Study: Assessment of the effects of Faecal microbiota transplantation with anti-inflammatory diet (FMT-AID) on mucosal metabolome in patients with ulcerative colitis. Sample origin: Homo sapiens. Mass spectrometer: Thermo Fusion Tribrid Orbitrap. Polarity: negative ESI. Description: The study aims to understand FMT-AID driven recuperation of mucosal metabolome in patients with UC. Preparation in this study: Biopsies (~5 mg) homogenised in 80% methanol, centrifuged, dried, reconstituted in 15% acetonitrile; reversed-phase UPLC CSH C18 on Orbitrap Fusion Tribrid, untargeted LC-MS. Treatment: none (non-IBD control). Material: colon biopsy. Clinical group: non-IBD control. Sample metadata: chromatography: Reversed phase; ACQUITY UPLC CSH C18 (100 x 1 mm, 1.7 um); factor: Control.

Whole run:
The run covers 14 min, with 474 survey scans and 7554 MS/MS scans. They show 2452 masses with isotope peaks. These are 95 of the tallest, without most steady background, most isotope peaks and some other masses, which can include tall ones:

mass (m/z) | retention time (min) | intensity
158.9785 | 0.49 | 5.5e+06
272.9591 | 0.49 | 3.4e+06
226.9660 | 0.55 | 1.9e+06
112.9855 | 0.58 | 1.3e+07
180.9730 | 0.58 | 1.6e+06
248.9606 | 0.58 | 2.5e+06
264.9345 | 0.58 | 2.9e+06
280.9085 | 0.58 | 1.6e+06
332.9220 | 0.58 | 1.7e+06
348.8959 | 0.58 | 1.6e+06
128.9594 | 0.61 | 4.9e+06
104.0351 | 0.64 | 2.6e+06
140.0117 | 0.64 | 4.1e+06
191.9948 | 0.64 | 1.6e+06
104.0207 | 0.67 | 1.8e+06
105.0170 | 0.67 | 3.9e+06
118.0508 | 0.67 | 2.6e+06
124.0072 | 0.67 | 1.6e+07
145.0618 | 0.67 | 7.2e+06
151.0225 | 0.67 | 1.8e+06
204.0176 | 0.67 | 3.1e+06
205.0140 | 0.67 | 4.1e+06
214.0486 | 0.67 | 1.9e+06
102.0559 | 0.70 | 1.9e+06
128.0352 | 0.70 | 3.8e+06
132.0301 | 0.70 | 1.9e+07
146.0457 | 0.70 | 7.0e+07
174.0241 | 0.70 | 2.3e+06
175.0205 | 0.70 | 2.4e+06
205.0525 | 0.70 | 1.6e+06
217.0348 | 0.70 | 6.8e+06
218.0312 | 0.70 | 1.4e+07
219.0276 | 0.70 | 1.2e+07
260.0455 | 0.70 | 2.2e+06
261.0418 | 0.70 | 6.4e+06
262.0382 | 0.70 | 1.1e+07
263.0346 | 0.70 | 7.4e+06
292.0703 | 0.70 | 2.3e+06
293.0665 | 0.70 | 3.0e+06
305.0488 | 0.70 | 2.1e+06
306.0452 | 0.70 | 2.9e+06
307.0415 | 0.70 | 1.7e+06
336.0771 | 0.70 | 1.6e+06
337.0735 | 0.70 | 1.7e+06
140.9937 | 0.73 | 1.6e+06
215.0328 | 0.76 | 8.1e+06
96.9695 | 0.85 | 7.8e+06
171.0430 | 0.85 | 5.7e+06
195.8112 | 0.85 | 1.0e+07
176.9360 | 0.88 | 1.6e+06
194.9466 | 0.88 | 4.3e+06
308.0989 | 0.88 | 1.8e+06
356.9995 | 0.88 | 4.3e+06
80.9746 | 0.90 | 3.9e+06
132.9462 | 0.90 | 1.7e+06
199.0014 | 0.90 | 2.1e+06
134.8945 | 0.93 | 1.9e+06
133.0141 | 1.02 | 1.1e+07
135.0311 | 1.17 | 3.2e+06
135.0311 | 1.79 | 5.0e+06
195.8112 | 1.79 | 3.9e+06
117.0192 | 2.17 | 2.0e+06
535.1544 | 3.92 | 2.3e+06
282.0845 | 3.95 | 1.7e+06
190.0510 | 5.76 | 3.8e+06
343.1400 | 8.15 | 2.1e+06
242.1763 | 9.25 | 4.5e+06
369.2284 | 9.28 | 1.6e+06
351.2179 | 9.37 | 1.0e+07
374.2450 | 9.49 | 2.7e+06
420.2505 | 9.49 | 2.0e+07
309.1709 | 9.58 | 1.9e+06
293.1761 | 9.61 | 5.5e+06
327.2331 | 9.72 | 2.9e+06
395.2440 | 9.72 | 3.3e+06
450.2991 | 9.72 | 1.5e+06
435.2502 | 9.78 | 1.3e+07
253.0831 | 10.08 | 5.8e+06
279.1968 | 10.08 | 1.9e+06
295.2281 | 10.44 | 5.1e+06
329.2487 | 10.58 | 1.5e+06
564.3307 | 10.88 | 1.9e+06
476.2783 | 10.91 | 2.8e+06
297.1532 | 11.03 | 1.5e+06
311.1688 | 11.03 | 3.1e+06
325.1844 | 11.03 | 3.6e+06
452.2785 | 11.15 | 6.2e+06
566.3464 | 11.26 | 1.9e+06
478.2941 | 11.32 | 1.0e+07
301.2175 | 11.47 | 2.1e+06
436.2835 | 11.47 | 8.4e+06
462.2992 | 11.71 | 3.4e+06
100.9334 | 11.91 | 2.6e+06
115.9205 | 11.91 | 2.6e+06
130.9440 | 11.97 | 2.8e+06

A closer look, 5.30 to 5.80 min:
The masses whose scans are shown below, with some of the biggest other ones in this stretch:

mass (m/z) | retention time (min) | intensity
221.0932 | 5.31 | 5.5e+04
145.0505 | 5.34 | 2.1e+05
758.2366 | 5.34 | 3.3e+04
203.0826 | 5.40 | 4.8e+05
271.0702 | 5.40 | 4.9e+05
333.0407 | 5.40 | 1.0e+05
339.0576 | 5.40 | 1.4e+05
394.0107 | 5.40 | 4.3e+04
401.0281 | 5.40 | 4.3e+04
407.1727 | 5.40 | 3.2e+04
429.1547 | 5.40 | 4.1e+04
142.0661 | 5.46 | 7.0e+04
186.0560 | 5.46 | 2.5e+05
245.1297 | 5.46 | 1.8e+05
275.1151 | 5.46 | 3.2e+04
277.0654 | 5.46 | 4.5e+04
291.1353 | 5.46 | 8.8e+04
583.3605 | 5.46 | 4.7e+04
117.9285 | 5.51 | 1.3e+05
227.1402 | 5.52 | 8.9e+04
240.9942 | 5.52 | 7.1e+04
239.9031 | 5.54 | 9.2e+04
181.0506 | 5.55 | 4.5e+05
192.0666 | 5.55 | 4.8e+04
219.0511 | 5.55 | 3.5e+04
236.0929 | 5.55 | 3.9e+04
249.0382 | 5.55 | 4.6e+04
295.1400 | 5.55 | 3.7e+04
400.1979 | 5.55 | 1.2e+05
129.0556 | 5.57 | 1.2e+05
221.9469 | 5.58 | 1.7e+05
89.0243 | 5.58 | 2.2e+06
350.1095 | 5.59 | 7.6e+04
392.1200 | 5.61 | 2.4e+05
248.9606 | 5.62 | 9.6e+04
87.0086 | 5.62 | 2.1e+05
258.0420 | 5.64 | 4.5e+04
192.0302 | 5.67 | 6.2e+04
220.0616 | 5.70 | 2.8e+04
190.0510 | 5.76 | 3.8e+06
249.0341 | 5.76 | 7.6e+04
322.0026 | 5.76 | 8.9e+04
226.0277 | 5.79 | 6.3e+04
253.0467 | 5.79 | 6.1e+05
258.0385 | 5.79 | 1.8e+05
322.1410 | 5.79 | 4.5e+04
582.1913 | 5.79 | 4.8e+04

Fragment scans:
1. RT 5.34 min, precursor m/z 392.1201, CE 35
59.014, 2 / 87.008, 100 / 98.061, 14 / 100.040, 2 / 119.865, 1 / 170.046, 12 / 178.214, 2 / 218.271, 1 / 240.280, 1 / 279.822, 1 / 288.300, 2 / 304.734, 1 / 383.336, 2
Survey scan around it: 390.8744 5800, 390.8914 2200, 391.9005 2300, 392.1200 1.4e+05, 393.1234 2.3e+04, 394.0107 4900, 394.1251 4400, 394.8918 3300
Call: Ion C15H22NO11-, likely [M-H]- of C15H23NO11; structure open. Class: Organooxygen compounds.
Possible structures for C15H23NO11 [M-H]- (probability):
- CC(=O)NC1C(O)CC(O)(C(=O)O)OC1C(O)C(COC(C)=O)OC(C)=O, p=0.18
- CC(=O)NC1C(O)CC(O)(C(=O)O)OC1C(OC(C)=O)C(O)COC(C)=O, p=0.12
- CC(=O)NC(C(O)CC(=O)C(=O)O)C(O)C(OC(C)=O)C(O)COC(C)=O, p=0.03
- something else, p=0.67
Assigned peaks:
- 87.008 = C3H3O3-
- 98.061 = C5H8NO-
- 170.046 = C7H8NO4-

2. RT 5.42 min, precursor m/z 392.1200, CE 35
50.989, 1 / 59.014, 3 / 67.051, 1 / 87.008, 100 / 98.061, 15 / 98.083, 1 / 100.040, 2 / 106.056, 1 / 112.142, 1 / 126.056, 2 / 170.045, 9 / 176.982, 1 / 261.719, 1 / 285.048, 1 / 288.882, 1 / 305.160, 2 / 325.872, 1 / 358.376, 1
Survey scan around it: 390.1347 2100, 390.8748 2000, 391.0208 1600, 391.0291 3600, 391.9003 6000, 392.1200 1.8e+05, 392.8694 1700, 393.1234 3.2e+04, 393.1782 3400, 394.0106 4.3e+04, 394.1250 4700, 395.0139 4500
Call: Ion C15H22NO11-, likely [M-H]- of C15H23NO11; structure open. Class: Organooxygen compounds.
Possible structures for C15H23NO11 [M-H]- (probability):
- CC(=O)NC1C(O)CC(O)(C(=O)O)OC1C(O)C(COC(C)=O)OC(C)=O, p=0.18
- CC(=O)NC1C(O)CC(O)(C(=O)O)OC1C(OC(C)=O)C(O)COC(C)=O, p=0.12
- CC(=O)NC(C(O)CC(=O)C(=O)O)C(O)C(OC(C)=O)C(O)COC(C)=O, p=0.03
- something else, p=0.67
Assigned peaks:
- 87.008 = C3H3O3-
- 98.061 = C5H8NO-
- 170.045 = C7H8NO4-

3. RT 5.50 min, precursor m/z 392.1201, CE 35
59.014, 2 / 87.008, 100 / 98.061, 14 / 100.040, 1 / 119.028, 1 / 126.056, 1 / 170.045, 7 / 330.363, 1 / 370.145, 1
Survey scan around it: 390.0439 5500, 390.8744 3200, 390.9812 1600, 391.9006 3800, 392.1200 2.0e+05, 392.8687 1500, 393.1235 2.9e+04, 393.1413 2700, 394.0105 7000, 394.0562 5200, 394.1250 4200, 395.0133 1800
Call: Ion C15H22NO11-, likely [M-H]- of C15H23NO11; structure open. Class: Organooxygen compounds.
Possible structures for C15H23NO11 [M-H]- (probability):
- CC(=O)NC1C(O)CC(O)(C(=O)O)OC1C(O)C(COC(C)=O)OC(C)=O, p=0.18
- CC(=O)NC1C(O)CC(O)(C(=O)O)OC1C(OC(C)=O)C(O)COC(C)=O, p=0.12
- CC(=O)NC(C(O)CC(=O)C(=O)O)C(O)C(OC(C)=O)C(O)COC(C)=O, p=0.03
- something else, p=0.67
Assigned peaks:
- 87.008 = C3H3O3-
- 98.061 = C5H8NO-
- 170.045 = C7H8NO4-

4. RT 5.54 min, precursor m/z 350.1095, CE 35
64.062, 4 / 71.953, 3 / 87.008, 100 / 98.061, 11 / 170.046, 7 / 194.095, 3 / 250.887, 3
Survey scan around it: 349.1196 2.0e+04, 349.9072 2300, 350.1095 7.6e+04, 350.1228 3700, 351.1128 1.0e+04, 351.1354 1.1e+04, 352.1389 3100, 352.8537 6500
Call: Ion C13H20NO10-, likely [M-H]- of C13H21NO10; structure open. Class: Organooxygen compounds.
Possible structures for C13H21NO10 [M-H]- (probability):
- N-Acetyl-9-O-acetylneuraminic acid, CC(=O)NC1C(O)CC(O)(C(=O)O)OC1C(O)C(O)COC(C)=O, p=0.47
- 7-O-Acetyl-N-acetylneuraminic acid, CC(=O)NC1C(O)CC(O)(C(=O)O)OC1C(OC(C)=O)C(O)CO, p=0.10
- CC(=O)NC(C(O)CC(=O)C(=O)O)C(O)C(O)C(O)COC(C)=O, p=0.05
- CC(=O)NC1C(O)CC(O)(C(=O)O)OC1C(O)C(CO)OC(C)=O, p=0.04
- CC(=O)NC1C(OC(C)=O)CC(O)(C(=O)O)OC1C(O)C(O)CO, p=0.03
- something else, p=0.31
Assigned peaks:
- 87.008 = C3H3O3-
- 98.061 = C5H8NO-
- 170.046 = C7H8NO4- loss of C6H12O6

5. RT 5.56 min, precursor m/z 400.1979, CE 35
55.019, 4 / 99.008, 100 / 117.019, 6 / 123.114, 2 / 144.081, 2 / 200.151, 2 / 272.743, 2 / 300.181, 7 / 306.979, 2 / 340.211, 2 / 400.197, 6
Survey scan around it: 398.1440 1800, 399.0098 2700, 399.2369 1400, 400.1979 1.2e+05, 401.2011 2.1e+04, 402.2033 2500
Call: Tentative composition C19H30NO8-.
Assigned peaks:
- 99.008 = C4H3O3-
- 117.019 = C4H5O4-
- 300.181 = C15H26NO5- loss of C4H4O3
- 400.197 = precursor

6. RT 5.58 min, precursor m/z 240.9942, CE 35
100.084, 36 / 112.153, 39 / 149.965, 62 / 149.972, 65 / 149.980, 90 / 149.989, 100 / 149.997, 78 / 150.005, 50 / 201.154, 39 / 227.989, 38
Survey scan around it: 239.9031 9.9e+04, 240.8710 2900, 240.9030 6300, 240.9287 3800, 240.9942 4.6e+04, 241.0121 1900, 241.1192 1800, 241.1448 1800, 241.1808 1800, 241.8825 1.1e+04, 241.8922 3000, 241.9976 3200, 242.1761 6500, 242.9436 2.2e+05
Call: Tentative composition C6H10O6PS-. This scan alone may not settle the call. Some main peaks are unassigned, so the spectrum may be mixed.

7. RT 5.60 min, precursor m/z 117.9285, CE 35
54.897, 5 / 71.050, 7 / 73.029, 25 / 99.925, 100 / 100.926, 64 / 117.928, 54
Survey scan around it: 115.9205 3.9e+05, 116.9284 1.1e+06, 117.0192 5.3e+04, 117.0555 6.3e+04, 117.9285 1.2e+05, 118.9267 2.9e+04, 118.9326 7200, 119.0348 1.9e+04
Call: Likely inorganic or metal-containing ion.

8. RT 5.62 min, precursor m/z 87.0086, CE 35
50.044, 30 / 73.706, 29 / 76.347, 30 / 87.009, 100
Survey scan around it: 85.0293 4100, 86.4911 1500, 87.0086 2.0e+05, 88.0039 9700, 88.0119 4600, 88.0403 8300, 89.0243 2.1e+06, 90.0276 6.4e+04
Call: Composition C3H3O3-; not identified further. May be an in-source fragment.

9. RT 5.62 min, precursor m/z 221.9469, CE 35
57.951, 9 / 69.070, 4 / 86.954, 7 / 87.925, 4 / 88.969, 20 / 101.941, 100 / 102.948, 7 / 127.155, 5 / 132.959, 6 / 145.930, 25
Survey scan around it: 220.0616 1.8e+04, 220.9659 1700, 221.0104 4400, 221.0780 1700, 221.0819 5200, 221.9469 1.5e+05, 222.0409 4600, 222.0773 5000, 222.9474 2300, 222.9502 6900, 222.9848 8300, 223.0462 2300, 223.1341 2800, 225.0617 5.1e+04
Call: Likely inorganic or metal-containing ion.

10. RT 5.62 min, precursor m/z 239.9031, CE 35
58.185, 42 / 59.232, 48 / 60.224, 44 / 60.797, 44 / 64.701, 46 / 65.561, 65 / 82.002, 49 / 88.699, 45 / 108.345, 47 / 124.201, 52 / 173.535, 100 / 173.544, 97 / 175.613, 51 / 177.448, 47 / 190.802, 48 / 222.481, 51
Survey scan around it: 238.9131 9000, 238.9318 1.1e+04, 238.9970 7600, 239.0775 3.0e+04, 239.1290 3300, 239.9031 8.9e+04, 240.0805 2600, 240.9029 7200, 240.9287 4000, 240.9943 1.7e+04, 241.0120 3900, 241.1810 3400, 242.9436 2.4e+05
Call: Likely inorganic or metal-containing ion. This scan alone may not settle the call.

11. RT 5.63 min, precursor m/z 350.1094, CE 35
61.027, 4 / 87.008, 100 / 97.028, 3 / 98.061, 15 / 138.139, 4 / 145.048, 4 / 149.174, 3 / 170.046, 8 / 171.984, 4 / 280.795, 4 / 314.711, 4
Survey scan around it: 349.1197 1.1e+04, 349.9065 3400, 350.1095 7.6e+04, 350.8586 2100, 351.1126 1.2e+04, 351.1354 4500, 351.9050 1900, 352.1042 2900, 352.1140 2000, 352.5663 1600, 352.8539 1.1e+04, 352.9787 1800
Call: Ion C13H20NO10-, likely [M-H]- of C13H21NO10; structure open. Class: Organooxygen compounds.
Possible structures for C13H21NO10 [M-H]- (probability):
- N-Acetyl-9-O-acetylneuraminic acid, CC(=O)NC1C(O)CC(O)(C(=O)O)OC1C(O)C(O)COC(C)=O, p=0.47
- 7-O-Acetyl-N-acetylneuraminic acid, CC(=O)NC1C(O)CC(O)(C(=O)O)OC1C(OC(C)=O)C(O)CO, p=0.10
- CC(=O)NC(C(O)CC(=O)C(=O)O)C(O)C(O)C(O)COC(C)=O, p=0.05
- CC(=O)NC1C(O)CC(O)(C(=O)O)OC1C(O)C(CO)OC(C)=O, p=0.04
- CC(=O)NC1C(OC(C)=O)CC(O)(C(=O)O)OC1C(O)C(O)CO, p=0.03
- something else, p=0.31
Assigned peaks:
- 87.008 = C3H3O3-
- 98.061 = C5H8NO-
- 170.046 = C7H8NO4- loss of C6H12O6

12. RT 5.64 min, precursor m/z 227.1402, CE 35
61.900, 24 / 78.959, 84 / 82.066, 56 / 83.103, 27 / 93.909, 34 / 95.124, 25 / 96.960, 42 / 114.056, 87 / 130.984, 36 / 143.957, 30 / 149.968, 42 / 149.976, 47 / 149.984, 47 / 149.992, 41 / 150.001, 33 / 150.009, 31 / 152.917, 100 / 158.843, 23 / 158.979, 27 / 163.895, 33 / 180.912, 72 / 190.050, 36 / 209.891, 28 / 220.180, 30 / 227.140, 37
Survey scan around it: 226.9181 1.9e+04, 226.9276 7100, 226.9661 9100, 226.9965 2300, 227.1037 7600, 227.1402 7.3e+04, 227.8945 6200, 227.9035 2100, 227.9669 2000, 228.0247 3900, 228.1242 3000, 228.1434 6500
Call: Composition C11H19N2O3-; not identified further. This scan alone may not settle the call. Some main peaks are unassigned, so the spectrum may be mixed.

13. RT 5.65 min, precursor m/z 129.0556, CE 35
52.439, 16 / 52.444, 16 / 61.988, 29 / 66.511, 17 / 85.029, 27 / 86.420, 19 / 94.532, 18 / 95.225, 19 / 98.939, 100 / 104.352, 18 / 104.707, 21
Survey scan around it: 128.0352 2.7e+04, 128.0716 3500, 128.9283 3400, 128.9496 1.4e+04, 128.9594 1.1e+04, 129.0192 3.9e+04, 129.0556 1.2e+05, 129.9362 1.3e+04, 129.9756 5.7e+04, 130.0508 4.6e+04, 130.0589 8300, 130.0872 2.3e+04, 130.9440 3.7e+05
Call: Composition C6H9O3-; not identified further. This scan alone may not settle the call. Some main peaks are unassigned, so the spectrum may be mixed.

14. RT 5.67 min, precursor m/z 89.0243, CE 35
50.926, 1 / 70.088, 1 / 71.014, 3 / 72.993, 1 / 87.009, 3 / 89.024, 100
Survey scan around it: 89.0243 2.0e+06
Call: Composition C3H5O3-; not identified further.
Assigned peaks:
- 71.014 = C3H3O2- loss of H2O
- 72.993 = C2HO3- loss of CH4
- 89.024 = precursor

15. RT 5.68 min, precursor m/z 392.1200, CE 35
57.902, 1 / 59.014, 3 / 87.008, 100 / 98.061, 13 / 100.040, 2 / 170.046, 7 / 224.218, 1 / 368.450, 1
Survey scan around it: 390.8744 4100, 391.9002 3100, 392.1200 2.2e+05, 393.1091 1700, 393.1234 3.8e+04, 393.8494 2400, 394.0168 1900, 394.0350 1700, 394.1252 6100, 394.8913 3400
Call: Ion C15H22NO11-, likely [M-H]- of C15H23NO11; structure open. Class: Organooxygen compounds.
Possible structures for C15H23NO11 [M-H]- (probability):
- CC(=O)NC1C(O)CC(O)(C(=O)O)OC1C(O)C(COC(C)=O)OC(C)=O, p=0.18
- CC(=O)NC1C(O)CC(O)(C(=O)O)OC1C(OC(C)=O)C(O)COC(C)=O, p=0.12
- CC(=O)NC(C(O)CC(=O)C(=O)O)C(O)C(OC(C)=O)C(O)COC(C)=O, p=0.03
- something else, p=0.67
Assigned peaks:
- 87.008 = C3H3O3-
- 98.061 = C5H8NO-
- 170.046 = C7H8NO4-

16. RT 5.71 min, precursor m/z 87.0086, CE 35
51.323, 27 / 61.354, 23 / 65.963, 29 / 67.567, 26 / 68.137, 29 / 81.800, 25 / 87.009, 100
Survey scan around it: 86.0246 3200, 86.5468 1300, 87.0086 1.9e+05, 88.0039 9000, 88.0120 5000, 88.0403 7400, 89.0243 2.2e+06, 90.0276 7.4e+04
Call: Composition C3H3O3-; not identified further. May be an in-source fragment. Some main peaks are unassigned, so the spectrum may be mixed.

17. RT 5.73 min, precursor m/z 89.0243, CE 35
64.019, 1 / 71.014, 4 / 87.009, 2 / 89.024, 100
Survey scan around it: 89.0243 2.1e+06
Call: Ion C3H5O3-, likely [M-H]- of C3H6O3; structure open.
Possible structures for C3H6O3 [M-H]- (probability):
- Lactic acid, CC(O)C(=O)O, p=0.23
- Dihydroxyacetone, O=C(CO)CO, p=0.06
- something else, p=0.71
Assigned peaks:
- 71.014 = C3H3O2- loss of H2O
- 89.024 = precursor

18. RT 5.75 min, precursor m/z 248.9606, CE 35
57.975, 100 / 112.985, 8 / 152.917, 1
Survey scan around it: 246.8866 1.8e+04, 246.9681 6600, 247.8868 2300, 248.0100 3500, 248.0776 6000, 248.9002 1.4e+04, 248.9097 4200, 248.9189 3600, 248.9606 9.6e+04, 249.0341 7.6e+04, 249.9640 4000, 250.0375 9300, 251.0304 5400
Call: Likely inorganic or metal-containing ion. The spectrum may be mixed.

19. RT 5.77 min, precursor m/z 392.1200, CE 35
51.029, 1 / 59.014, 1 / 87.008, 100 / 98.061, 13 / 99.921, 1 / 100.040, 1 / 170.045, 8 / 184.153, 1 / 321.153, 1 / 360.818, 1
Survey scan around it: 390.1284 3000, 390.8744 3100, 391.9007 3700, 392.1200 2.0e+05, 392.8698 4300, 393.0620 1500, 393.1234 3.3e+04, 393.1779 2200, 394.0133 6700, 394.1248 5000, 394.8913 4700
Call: Ion C15H22NO11-, likely [M-H]- of C15H23NO11; structure open. Class: Organooxygen compounds.
Possible structures for C15H23NO11 [M-H]- (probability):
- CC(=O)NC1C(O)CC(O)(C(=O)O)OC1C(O)C(COC(C)=O)OC(C)=O, p=0.18
- CC(=O)NC1C(O)CC(O)(C(=O)O)OC1C(OC(C)=O)C(O)COC(C)=O, p=0.12
- CC(=O)NC(C(O)CC(=O)C(=O)O)C(O)C(OC(C)=O)C(O)COC(C)=O, p=0.03
- something else, p=0.67
Assigned peaks:
- 87.008 = C3H3O3-
- 98.061 = C5H8NO-
- 170.045 = C7H8NO4-

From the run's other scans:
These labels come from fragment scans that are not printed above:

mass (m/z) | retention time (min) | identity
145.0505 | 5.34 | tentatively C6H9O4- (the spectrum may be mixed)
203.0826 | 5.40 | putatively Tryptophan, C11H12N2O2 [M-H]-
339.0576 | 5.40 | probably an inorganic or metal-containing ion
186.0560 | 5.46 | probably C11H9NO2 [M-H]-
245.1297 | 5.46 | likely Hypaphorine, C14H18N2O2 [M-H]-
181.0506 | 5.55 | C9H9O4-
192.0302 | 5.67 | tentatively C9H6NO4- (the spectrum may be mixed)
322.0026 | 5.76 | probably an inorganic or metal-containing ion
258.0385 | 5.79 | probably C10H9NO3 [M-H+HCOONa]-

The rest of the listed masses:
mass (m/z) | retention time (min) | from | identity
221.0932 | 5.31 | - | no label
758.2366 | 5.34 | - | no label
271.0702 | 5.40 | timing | probably [M-H+HCOONa]- of the molecule that gives 203.0826 (putatively Tryptophan)
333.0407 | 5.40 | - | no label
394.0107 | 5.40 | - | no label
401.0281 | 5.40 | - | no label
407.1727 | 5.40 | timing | probably [2M-H]- of the molecule that gives 203.0826 (putatively Tryptophan)
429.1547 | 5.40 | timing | probably [2M+Na-2H]- of the molecule that gives 203.0826 (putatively Tryptophan)
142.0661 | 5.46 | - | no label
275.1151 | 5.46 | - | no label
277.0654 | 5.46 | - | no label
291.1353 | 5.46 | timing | probably [M+HCOO]- of the molecule that gives 245.1297 (likely Hypaphorine)
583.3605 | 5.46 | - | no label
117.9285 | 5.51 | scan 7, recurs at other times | probably an inorganic or metal-containing ion (perhaps background, or a peak's tail)
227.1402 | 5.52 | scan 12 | probably C11H19N2O3- (the spectrum may be mixed)
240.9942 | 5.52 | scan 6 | tentatively C6H10O6PS- (the spectrum may be mixed)
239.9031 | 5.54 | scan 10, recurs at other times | probably an inorganic or metal-containing ion (perhaps background, or a peak's tail)
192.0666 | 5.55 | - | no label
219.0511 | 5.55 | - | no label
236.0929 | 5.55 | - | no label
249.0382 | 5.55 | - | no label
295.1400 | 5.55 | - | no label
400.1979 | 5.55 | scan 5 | tentatively C19H30NO8-
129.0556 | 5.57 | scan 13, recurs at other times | probably C6H9O3- (the spectrum may be mixed) (perhaps background, or a peak's tail)
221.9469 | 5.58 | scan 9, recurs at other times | probably an inorganic or metal-containing ion (perhaps background, or a peak's tail)
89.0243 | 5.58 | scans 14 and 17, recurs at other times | probably C3H6O3 [M-H]- (perhaps background, or a peak's tail)
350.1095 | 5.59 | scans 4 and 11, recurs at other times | probably C13H21NO10 [M-H]- (perhaps background, or a peak's tail)
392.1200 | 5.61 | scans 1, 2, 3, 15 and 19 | probably C15H23NO11 [M-H]-
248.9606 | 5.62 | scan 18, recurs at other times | probably an inorganic or metal-containing ion (perhaps background, or a peak's tail)
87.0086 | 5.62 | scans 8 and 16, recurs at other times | probably C3H3O3- (perhaps background, or a peak's tail)
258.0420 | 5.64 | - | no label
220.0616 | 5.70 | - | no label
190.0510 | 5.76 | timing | probably [M-H]- of the molecule that gives 258.0385 (C10H9NO3)
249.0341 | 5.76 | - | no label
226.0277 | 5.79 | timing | probably [M+Cl]- of the molecule that gives 258.0385 (C10H9NO3)
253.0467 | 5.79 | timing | probably [M+NO3]- of the molecule that gives 258.0385 (C10H9NO3)
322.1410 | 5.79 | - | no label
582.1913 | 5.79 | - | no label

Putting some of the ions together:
- At 5.40 min, 4 masses probably come from one molecule, putatively Tryptophan (C11H12N2O2): 203.0826 [M-H]-, 271.0702 [M-H+HCOONa]-, 407.1727 [2M-H]- and 429.1547 [2M+Na-2H]-.
- At 5.46 min, 2 masses probably come from one molecule, likely Hypaphorine (C14H18N2O2): 245.1297 [M-H]- and 291.1353 [M+HCOO]-.
- At 5.79 min, 4 masses probably come from one molecule, C10H9NO3: 258.0385 [M-H+HCOONa]-, 190.0510 [M-H]-, 226.0277 [M+Cl]- and 253.0467 [M+NO3]-.